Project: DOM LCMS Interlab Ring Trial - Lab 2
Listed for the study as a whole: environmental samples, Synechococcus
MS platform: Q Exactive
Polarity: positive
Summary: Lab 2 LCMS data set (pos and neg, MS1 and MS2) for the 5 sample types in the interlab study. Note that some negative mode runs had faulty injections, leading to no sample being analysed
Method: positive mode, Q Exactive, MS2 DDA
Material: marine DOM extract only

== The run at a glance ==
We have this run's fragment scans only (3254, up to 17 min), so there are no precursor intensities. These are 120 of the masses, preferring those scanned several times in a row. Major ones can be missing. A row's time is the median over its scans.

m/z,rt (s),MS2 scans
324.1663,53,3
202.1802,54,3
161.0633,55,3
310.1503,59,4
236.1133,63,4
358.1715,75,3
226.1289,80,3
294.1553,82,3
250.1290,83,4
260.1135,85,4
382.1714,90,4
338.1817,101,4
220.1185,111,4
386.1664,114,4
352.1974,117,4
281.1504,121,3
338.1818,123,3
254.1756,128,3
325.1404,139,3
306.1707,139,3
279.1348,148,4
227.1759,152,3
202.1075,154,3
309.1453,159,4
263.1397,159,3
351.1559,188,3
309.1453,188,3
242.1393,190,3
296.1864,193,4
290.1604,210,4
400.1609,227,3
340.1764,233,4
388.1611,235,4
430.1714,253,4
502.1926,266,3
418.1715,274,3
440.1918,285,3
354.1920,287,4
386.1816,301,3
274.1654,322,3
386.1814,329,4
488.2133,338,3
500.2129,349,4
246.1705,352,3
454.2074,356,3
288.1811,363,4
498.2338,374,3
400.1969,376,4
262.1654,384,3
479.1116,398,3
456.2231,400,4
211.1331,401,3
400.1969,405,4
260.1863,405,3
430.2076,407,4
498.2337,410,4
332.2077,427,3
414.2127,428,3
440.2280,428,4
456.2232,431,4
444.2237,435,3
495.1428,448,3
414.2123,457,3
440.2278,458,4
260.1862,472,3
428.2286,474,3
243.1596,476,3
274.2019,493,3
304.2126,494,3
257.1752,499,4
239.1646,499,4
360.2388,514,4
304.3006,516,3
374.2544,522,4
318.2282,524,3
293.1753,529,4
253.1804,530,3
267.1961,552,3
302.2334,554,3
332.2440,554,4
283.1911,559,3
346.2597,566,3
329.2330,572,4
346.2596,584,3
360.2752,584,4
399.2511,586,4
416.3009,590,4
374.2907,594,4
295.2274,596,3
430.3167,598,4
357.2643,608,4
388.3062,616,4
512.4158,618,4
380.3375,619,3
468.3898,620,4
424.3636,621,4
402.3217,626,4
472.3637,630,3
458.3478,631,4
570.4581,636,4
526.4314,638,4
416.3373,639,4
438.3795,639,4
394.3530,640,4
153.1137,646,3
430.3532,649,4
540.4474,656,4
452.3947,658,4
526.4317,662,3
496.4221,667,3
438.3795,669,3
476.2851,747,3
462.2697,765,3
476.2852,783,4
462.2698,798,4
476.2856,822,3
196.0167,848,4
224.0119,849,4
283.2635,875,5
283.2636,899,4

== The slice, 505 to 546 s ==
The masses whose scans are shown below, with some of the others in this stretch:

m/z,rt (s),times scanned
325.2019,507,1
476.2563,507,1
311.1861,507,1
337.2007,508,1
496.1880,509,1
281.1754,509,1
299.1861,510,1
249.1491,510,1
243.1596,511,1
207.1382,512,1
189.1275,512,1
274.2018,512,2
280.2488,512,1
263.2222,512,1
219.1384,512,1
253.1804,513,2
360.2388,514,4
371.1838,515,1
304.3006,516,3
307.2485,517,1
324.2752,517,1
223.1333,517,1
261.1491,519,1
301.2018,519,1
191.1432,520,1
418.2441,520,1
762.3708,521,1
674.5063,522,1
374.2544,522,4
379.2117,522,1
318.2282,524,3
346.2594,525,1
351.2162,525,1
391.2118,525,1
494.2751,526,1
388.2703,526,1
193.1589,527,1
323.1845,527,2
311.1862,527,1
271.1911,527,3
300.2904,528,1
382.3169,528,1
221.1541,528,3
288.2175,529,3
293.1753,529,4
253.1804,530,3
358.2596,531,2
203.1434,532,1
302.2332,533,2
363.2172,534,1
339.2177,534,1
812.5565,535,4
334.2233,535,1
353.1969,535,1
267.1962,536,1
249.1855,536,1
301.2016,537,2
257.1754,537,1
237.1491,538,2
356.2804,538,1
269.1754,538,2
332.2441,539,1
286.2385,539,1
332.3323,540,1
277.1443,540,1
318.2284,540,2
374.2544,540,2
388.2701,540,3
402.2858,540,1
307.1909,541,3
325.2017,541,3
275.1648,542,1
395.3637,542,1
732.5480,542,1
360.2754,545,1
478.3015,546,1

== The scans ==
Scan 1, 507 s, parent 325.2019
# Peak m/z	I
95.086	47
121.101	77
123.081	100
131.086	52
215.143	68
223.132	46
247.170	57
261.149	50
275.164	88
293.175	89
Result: Ion formula C18H29O5+; adduct and structure open. Estimated probability 0.99.
Fragment ions: 95.086: C7H11+; 121.101: C9H13+; 131.086: C10H11+; 215.143: C15H19O+; 247.170: C16H23O2+ (C2H6O3 lost); 261.149: C16H21O3+; 275.164: C17H23O3+; 293.175: C17H25O4+ (CH4O lost)

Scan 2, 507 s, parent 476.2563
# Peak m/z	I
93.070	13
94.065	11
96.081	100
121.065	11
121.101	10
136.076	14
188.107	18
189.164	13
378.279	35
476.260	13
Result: Losses from the precursor: H3PO4 to 378.279. By mass alone: 121.101 C9H13+, 121.065 C8H9O+, 96.081 C6H10N+, 94.065 C6H8N+, 93.070 C7H9+. Tentative formulas, best first: C26H39NO5P+, score 0.25. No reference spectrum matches.

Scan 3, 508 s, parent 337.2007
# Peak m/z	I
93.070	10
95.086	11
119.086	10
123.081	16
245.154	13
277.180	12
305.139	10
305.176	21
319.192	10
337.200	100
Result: Ion formula probably C19H29O5+. Estimated probability 0.61.
Fragment ions: 93.070: C7H9+; 95.086: C7H11+; 119.086: C9H11+; 245.154: C16H21O2+ (C3H8O3 lost); 277.180: C17H25O3+ (C2H4O2 lost); 305.176: C18H25O4+ (CH4O lost); 337.200: C19H29O5+ precursor

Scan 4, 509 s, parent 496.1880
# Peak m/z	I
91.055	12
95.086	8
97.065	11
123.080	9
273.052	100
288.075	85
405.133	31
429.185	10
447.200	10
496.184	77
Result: By mass alone: 97.065 C6H9O+, 95.086 C7H11+, 91.055 C7H7+. Tentative formulas, best first: C27H31NO6P+, score 0.15. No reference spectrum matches.

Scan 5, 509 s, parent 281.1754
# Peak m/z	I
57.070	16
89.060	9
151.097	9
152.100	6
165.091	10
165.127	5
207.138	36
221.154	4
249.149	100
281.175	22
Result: Ion formula C16H25O4+; adduct and structure open. Estimated probability 1.00.
Fragment ions: 57.070: C4H9+; 151.097: C6H15O4+; 165.091: C10H13O2+; 165.127: C11H17O+; 207.138: C13H19O2+ (C3H6O2 lost); 221.154: C14H21O2+ (C2H4O2 lost); 249.149: C15H21O3+ (CH4O lost); 281.175: C16H25O4+ precursor

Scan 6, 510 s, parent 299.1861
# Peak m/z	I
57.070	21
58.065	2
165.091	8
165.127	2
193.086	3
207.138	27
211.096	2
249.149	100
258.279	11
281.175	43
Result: Ion formula C16H27O5+; adduct and structure open. Estimated probability 1.00.
Fragment ions: 57.070: C4H9+; 165.091: C10H13O2+; 207.138: C13H19O2+ (C3H8O3 lost); 249.149: C15H21O3+; 281.175: C16H25O4+ (H2O lost)

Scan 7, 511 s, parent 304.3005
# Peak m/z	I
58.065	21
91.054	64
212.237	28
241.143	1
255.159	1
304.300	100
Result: Benzododecinium, CCCCCCCCCCCC[N+](C)(C)Cc1ccccc1 or a close isomer (C21H38N, [M]+). Estimated probability 0.97. Class: Benzene and substituted derivatives.
Fragment ions: 58.065: C3H8N+; 91.054: C7H7+; 212.237: C14H30N+ (C7H8 lost); 304.300: C21H38N+ precursor

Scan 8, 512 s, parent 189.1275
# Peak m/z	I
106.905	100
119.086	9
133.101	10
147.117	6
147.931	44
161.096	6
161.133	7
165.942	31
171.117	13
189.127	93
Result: Ion formula probably C13H17O+. Much of the strong signal is not assigned to this ion.

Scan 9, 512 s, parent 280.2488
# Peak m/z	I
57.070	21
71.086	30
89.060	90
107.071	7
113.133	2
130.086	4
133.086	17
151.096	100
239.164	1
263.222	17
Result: Likely formula C14H30O4 ([M+NH4]+, ion C14H34NO4+). Estimated probability 0.97. Class: Organooxygen compounds.
Fragment ions: 57.070: C4H9+; 71.086: C5H11+; 107.071: C4H11O3+; 151.096: C6H15O4+; 263.222: C14H31O4+ (NH3 lost)
Structure candidates for C14H30O4 [M+NH4]+, most likely first: 2-[2-(2-octoxyethoxy)ethoxy]ethanol, CCCCCCCCOCCOCCOCCO, p=0.43; not listed, p=0.57

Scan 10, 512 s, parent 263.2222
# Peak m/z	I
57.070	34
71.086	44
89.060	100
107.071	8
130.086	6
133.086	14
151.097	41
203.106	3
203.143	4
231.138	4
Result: Comes out with scan 9, and the two masses fit one molecule, C14H30O4, as [M+NH4]+ there and [M+H]+ here. [M+H]+ of C14H30O4; best candidate, uncertain: 2-[2-(2-octoxyethoxy)ethoxy]ethanol, CCCCCCCCOCCOCCOCCO. Estimated probability 0.70. Class: Organooxygen compounds.
Fragment ions: 57.070: C4H9+; 71.086: C5H11+; 107.071: C4H11O3+; 151.097: C6H15O4+
Structure candidates for C14H30O4 [M+H]+, most likely first: 2-[2-(2-octoxyethoxy)ethoxy]ethanol, CCCCCCCCOCCOCCOCCO, p=0.70; 2-[2-[2-(2-ethylhexoxy)ethoxy]ethoxy]ethanol, CCCCC(CC)COCCOCCOCCO, p=0.04; not listed, p=0.26

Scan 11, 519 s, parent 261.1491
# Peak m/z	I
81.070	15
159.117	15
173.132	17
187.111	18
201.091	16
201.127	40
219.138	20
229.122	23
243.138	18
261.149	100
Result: Ion formula C16H21O3+; adduct and structure open. Estimated probability 1.00.
Fragment ions: 81.070: C6H9+; 159.117: C12H15+; 173.132: C13H17+ (C3H4O3 lost); 187.111: C13H15O+ (C3H6O2 lost); 201.091: C13H13O2+ (C3H8O lost); 201.127: C14H17O+ (C2H4O2 lost); 219.138: C14H19O2+ (C2H2O lost); 229.122: C15H17O2+ (CH4O lost); 243.138: C16H19O2+ (H2O lost); 261.149: C16H21O3+ precursor

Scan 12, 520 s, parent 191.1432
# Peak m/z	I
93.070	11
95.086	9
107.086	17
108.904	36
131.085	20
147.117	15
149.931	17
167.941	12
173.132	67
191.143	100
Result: Ion formula C13H19O+; adduct and structure open. Estimated probability 1.00.
Fragment ions: 93.070: C7H9+ (C6H10O lost); 95.086: C7H11+ (C6H8O lost); 107.086: C8H11+ (C5H8O lost); 131.085: C10H11+ (C3H8O lost); 147.117: C11H15+ (C2H4O lost); 173.132: C13H17+ (H2O lost); 191.143: C13H19O+ precursor

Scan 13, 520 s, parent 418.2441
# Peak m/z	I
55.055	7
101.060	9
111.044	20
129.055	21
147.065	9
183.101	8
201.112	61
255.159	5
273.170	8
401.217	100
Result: Ion formula C20H36NO8+; adduct and structure open. Estimated probability 1.00.
Fragment ions: 55.055: C4H7+; 101.060: C5H9O2+; 111.044: C6H7O2+; 129.055: C6H9O3+; 147.065: C6H11O4+; 183.101: C10H15O3+; 201.112: C10H17O4+; 255.159: C14H23O4+; 273.170: C14H25O5+; 401.217: C20H33O8+ (NH3 lost)

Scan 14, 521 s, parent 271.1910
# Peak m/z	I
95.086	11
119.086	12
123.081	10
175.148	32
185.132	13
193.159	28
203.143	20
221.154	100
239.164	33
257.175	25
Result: Ion formula C15H27O4+; adduct and structure open. Estimated probability 1.00.
Fragment ions: 95.086: C7H11+; 119.086: C9H11+; 175.148: C13H19+; 185.132: C14H17+; 193.159: C13H21O+ (C2H6O3 lost); 203.143: C14H19O+; 221.154: C14H21O2+; 239.164: C14H23O3+ (CH4O lost); 257.175: C14H25O4+ (CH2 lost)

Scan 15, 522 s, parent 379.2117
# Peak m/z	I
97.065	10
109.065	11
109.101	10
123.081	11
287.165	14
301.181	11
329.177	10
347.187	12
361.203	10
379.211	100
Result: Ion formula probably C21H31O6+. This scan alone may not settle the call. Estimated probability 0.87.
Fragment ions: 97.065: C6H9O+; 109.065: C7H9O+; 109.101: C8H13+; 287.165: C18H23O3+ (C3H8O3 lost); 301.181: C19H25O3+ (C2H6O3 lost); 329.177: C20H25O4+; 347.187: C20H27O5+ (CH4O lost); 361.203: C21H29O5+ (H2O lost); 379.211: C21H31O6+ precursor

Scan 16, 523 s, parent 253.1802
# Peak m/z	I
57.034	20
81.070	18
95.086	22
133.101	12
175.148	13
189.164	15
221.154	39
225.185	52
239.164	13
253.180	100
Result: Ion formula C15H25O3+; adduct and structure open. Estimated probability 1.00.
Fragment ions: 57.034: C3H5O+; 81.070: C6H9+; 95.086: C7H11+; 133.101: C10H13+; 175.148: C13H19+ (C2H6O3 lost); 189.164: C14H21+ (CH2O2 + H2O lost); 221.154: C14H21O2+ (CH4O lost); 225.185: C14H25O2+ (CO lost); 239.164: C14H23O3+ (CH2 lost); 253.180: C15H25O3+ precursor

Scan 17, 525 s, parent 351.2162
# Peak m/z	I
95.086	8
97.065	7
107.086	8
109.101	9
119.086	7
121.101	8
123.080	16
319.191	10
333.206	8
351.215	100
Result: Ion formula C20H31O5+; adduct and structure open. Estimated probability 0.99.
Fragment ions: 95.086: C7H11+; 97.065: C6H9O+; 107.086: C8H11+; 109.101: C8H13+; 119.086: C9H11+; 121.101: C9H13+; 319.191: C19H27O4+ (CH4O lost); 333.206: C20H29O4+ (H2O lost); 351.215: C20H31O5+ precursor

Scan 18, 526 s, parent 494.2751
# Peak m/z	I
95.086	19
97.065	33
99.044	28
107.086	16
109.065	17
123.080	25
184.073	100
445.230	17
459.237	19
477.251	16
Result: Losses from the precursor: H2O + NH3 to 459.237. Tentative formulas, best first: C26H40NO8+, score 0.86. Assuming C26H40NO8+: fragment formulas: 459.237 C26H35O7+, 109.065 C7H9O+, 107.086 C8H11+, 99.044 C5H7O2+, 97.065 C6H9O+, 95.086 C7H11+. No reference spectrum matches.

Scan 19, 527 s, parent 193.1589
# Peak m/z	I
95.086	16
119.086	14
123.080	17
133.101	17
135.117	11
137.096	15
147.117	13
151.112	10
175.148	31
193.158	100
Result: Level 3: related to the [M+H-2H2O]+ ion of 12-Hydroxy lauric acid, O=C(O)CCCCCCCCCCCO, with +C (+12.0000 Da). 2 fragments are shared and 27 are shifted. Ion formula C13H21O+. The formula is firmer than the structure.
Fragment ions: 95.086: C7H11+ (C6H10O lost); 119.086: C9H11+ (C4H10O lost); 133.101: C10H13+ (C3H8O lost); 135.117: C10H15+ (C3H6O lost); 137.096: C9H13O+ (C4H8 lost); 147.117: C11H15+ (C2H6O lost); 151.112: C10H15O+ (C3H6 lost); 175.148: C13H19+ (H2O lost); 193.158: C13H21O+ precursor

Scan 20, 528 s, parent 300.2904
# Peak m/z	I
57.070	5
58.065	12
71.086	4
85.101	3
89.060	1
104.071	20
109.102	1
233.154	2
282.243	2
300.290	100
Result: Ion formula C18H38NO2+; adduct and structure open. Estimated probability 1.00.
Fragment ions: 57.070: C4H9+; 58.065: C3H8N+; 71.086: C5H11+; 85.101: C6H13+; 104.071: C4H10NO2+; 109.102: C8H13+; 300.290: C18H38NO2+ precursor

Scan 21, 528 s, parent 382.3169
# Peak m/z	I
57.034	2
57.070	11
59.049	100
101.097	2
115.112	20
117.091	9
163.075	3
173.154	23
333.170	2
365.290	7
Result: Likely formula C19H40O6 ([M+NH4]+, ion C19H44NO6+). Estimated probability 0.98. Class: Organooxygen compounds.
Fragment ions: 57.070: C4H9+; 59.049: C3H7O+; 115.112: C7H15O+; 117.091: C6H13O2+; 173.154: C10H21O2+; 365.290: C19H41O6+ (NH3 lost)
Structure candidates for C19H40O6 [M+NH4]+, most likely first: 5,8,11,14-tetramethyl-4,7,10,13,16-pentaoxaicosan-2-ol, CCCCOCC(C)OCC(C)OCC(C)OCC(C)OCC(C)O, p=0.21; CCCCOC(C)COC(C)COC(C)COC(C)COC(C)CO, p=0.10; CC(C)COC(C)COC(C)COC(C)COC(C)COC(C)CO, p=0.06; not listed, p=0.63

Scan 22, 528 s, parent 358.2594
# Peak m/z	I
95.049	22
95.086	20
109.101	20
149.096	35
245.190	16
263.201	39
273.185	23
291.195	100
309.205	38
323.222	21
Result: Ion formula C19H36NO5+; adduct and structure open. Estimated probability 1.00.
Fragment ions: 95.049: C6H7O+; 95.086: C7H11+; 109.101: C8H13+; 149.096: C10H13O+; 245.190: C17H25O+; 263.201: C17H27O2+; 273.185: C18H25O2+; 291.195: C18H27O3+; 309.205: C18H29O4+; 323.222: C19H31O4+ (H2O + NH3 lost)

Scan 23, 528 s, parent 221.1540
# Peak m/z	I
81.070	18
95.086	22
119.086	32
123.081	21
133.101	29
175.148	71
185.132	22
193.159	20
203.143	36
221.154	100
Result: Ion formula C14H21O2+; adduct and structure open. Estimated probability 1.00.
Fragment ions: 81.070: C6H9+; 95.086: C7H11+; 119.086: C9H11+; 133.101: C10H13+ (C4H8O2 lost); 175.148: C13H19+ (CH2O2 lost); 185.132: C14H17+ (2 H2O lost); 193.159: C13H21O+ (CO lost); 203.143: C14H19O+ (H2O lost); 221.154: C14H21O2+ precursor

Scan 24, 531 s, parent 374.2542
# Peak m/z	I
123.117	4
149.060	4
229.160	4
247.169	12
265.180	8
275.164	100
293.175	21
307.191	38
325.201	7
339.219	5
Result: Likely formula C19H32O6 ([M+NH4]+, ion C19H36NO6+). Estimated probability 0.95.
Fragment ions: 229.160: C16H21O+; 247.169: C16H23O2+; 265.180: C16H25O3+; 275.164: C17H23O3+; 293.175: C17H25O4+; 307.191: C18H27O4+; 325.201: C18H29O5+

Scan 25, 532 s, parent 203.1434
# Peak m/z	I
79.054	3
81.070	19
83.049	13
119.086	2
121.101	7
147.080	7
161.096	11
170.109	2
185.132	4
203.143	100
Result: Ion formula C14H19O+; adduct and structure open. Estimated probability 1.00.
Fragment ions: 79.054: C6H7+; 81.070: C6H9+; 83.049: C5H7O+; 119.086: C9H11+ (C5H8O lost); 121.101: C9H13+ (C5H6O lost); 147.080: C10H11O+ (C4H8 lost); 161.096: C11H13O+ (C3H6 lost); 170.109: C13H14+•; 185.132: C14H17+ (H2O lost); 203.143: C14H19O+ precursor

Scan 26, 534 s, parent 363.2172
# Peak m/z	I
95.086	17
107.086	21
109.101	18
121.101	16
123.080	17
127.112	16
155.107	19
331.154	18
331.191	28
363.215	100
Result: Likely formula C21H30O5 ([M+H]+, ion C21H31O5+). Estimated probability 0.71.
Fragment ions: 95.086: C7H11+; 107.086: C8H11+; 109.101: C8H13+; 121.101: C9H13+; 127.112: C8H15O+; 155.107: C9H15O2+; 331.191: C20H27O4+ (CH4O lost); 363.215: C21H31O5+ precursor

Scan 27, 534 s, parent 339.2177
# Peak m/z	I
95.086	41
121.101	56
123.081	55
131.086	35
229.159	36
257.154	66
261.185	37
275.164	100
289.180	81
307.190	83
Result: Ion formula C19H31O5+; adduct and structure open. Estimated probability 1.00.
Fragment ions: 95.086: C7H11+; 121.101: C9H13+; 131.086: C10H11+; 229.159: C16H21O+; 257.154: C17H21O2+; 261.185: C17H25O2+ (C2H6O3 lost); 275.164: C17H23O3+; 289.180: C18H25O3+; 307.190: C18H27O4+ (CH4O lost)

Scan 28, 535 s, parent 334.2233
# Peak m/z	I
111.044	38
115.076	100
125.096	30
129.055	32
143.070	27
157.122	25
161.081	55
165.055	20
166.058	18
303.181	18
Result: Ion formula C16H32NO6+; adduct and structure open. Estimated probability 1.00. Class: Fatty Acyls.
Fragment ions: 111.044: C6H7O2+; 115.076: C6H11O2+; 125.096: C8H13O+; 129.055: C6H9O3+; 143.070: C7H11O3+; 157.122: C9H17O2+; 161.081: C7H13O4+; 165.055: C9H9O3+; 303.181: C15H27O6+ (CH5N lost)

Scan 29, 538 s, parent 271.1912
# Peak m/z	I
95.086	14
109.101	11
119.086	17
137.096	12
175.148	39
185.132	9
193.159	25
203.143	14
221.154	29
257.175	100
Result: Ion formula C15H27O4+; adduct and structure open. Estimated probability 1.00.
Fragment ions: 95.086: C7H11+; 109.101: C8H13+; 119.086: C9H11+; 137.096: C9H13O+; 175.148: C13H19+; 185.132: C14H17+; 193.159: C13H21O+ (C2H6O3 lost); 203.143: C14H19O+; 221.154: C14H21O2+; 257.175: C14H25O4+ (CH2 lost)

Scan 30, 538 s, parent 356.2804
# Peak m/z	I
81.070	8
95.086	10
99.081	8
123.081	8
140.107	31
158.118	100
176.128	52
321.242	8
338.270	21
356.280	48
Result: Ion formula C20H38NO4+; adduct and structure open. Estimated probability 1.00.
Fragment ions: 81.070: C6H9+; 95.086: C7H11+; 99.081: C6H11O+; 140.107: C8H14NO+; 158.118: C8H16NO2+; 176.128: C8H18NO3+; 321.242: C20H33O3+ (H2O + NH3 lost); 338.270: C20H36NO3+ (H2O lost); 356.280: C20H38NO4+ precursor

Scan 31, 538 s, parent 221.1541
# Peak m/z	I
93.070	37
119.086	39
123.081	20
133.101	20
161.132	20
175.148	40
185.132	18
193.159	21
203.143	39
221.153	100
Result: Ion formula C14H21O2+; adduct and structure open. Estimated probability 1.00.
Fragment ions: 93.070: C7H9+; 119.086: C9H11+; 133.101: C10H13+ (C4H8O2 lost); 161.132: C12H17+ (C2H4O2 lost); 175.148: C13H19+ (CH2O2 lost); 185.132: C14H17+ (2 H2O lost); 193.159: C13H21O+ (CO lost); 203.143: C14H19O+ (H2O lost); 221.153: C14H21O2+ precursor

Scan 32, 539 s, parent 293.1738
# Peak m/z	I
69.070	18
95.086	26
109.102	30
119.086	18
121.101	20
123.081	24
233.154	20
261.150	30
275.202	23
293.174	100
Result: Ion formula C17H25O4+; adduct and structure open. Estimated probability 1.00.
Fragment ions: 69.070: C5H9+; 95.086: C7H11+; 109.102: C8H13+; 119.086: C9H11+; 121.101: C9H13+; 233.154: C15H21O2+ (C2H4O2 lost); 261.150: C16H21O3+ (CH4O lost); 293.174: C17H25O4+ precursor

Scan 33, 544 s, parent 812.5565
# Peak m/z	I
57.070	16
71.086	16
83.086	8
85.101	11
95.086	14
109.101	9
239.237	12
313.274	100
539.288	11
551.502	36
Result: sulfoquinovosyldiacylglycerol; SQDG 16:0_16:0; C41H78O12S; [M+NH4]+.
Fragment ions: 57.070: C4H9+; 71.086: C5H11+; 83.086: C6H11+; 85.101: C6H13+; 95.086: C7H11+; 109.101: C8H13+; 239.237: C16H31O+; 313.274: C19H37O3+; 539.288: C25H47O10S+; 551.502: C35H67O4+

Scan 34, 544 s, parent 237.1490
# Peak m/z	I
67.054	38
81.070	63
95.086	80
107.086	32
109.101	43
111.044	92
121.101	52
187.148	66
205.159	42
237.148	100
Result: Ion formula C14H21O3+; adduct and structure open. Estimated probability 1.00.
Fragment ions: 67.054: C5H7+; 81.070: C6H9+; 95.086: C7H11+; 107.086: C8H11+; 109.101: C8H13+; 111.044: C6H7O2+; 121.101: C9H13+; 237.148: C14H21O3+ precursor

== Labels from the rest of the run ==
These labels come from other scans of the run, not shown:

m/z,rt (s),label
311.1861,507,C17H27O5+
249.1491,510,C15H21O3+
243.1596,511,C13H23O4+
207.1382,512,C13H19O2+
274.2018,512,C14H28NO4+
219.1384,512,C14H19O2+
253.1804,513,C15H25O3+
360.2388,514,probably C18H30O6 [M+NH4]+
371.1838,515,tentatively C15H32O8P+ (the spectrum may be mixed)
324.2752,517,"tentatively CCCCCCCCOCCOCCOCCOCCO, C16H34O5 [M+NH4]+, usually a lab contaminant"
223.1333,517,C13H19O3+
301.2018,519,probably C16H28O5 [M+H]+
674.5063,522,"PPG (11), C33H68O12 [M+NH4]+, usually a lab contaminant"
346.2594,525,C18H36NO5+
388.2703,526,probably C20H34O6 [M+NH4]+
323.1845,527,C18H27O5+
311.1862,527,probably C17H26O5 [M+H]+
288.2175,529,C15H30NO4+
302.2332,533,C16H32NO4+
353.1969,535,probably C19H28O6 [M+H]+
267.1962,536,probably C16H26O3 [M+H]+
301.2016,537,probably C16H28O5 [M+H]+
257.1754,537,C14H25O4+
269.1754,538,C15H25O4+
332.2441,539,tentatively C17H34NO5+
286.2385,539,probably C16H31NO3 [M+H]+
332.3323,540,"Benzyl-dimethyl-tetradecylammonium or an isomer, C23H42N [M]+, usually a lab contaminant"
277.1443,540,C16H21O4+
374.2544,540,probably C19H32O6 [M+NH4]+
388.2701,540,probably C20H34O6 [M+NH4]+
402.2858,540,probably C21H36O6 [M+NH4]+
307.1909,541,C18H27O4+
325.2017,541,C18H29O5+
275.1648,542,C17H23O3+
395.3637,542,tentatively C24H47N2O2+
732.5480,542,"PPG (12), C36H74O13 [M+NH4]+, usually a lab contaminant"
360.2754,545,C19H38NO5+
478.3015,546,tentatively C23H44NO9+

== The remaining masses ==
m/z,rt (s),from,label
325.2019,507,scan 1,C18H29O5+
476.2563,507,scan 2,no label
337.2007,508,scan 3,tentatively C19H29O5+
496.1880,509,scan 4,no label
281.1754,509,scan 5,C16H25O4+
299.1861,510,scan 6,C16H27O5+
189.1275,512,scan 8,tentatively C13H17O+ (the spectrum may be mixed)
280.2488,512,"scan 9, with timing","probably [M+NH4]+ of the molecule that gives 263.2222 (tentatively 2-[2-(2-octoxyethoxy)ethoxy]ethanol), usually a lab contaminant"
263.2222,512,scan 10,"tentatively 2-[2-(2-octoxyethoxy)ethoxy]ethanol, C14H30O4 [M+H]+, usually a lab contaminant"
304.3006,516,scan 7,"Benzododecinium or an isomer, C21H38N [M]+, usually a lab contaminant"
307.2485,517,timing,"probably [M+H]+ of the molecule that gives 324.2752 (tentatively CCCCCCCCOCCOCCOCCOCCO), usually a lab contaminant"
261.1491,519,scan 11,C16H21O3+
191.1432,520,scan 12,C13H19O+
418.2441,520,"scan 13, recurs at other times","C20H36NO8+ (perhaps background, or a peak's tail)"
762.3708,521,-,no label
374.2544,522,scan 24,probably C19H32O6 [M+NH4]+
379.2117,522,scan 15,tentatively C21H31O6+
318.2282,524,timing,probably [M+NH4]+ of the molecule that gives 301.2018 (C16H28O5)
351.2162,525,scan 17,C20H31O5+
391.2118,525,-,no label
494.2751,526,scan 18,no label
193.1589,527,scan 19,C13H21O+
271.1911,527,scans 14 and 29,C15H27O4+
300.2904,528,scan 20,C18H38NO2+
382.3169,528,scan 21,probably C19H40O6 [M+NH4]+
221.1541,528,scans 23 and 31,C14H21O2+
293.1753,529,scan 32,C17H25O4+
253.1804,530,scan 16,C15H25O3+
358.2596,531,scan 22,C19H36NO5+
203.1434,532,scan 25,C14H19O+
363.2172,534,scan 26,probably C21H30O5 [M+H]+
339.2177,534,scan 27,C19H31O5+
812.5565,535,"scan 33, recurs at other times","SQDG 16:0_16:0, C41H78O12S [M+NH4]+ (perhaps background, or a peak's tail)"
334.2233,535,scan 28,C16H32NO6+
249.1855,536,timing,probably [M+H-H2O]+ of the molecule that gives 267.1962 (C16H26O3)
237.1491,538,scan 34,C14H21O3+
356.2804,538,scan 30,C20H38NO4+
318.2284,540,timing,probably [M+NH4]+ of the molecule that gives 301.2016 (C16H28O5)

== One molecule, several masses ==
- At 512 s, 2 masses probably come from one molecule, tentatively 2-[2-(2-octoxyethoxy)ethoxy]ethanol (C14H30O4), usually a lab contaminant: 263.2222 [M+H]+ and 280.2488 [M+NH4]+.
- At 517 s, 2 masses probably come from one molecule, tentatively CCCCCCCCOCCOCCOCCOCCO (C16H34O5), usually a lab contaminant: 324.2752 [M+NH4]+ and 307.2485 [M+H]+.
- At 519 s, 2 masses probably come from one molecule, C16H28O5: 301.2018 [M+H]+ and 318.2282 [M+NH4]+.
- At 536 s, 2 masses probably come from one molecule, C16H26O3: 267.1962 [M+H]+ and 249.1855 [M+H-H2O]+.
- At 537 s, 2 masses probably come from one molecule, C16H28O5: 301.2016 [M+H]+ and 318.2284 [M+NH4]+.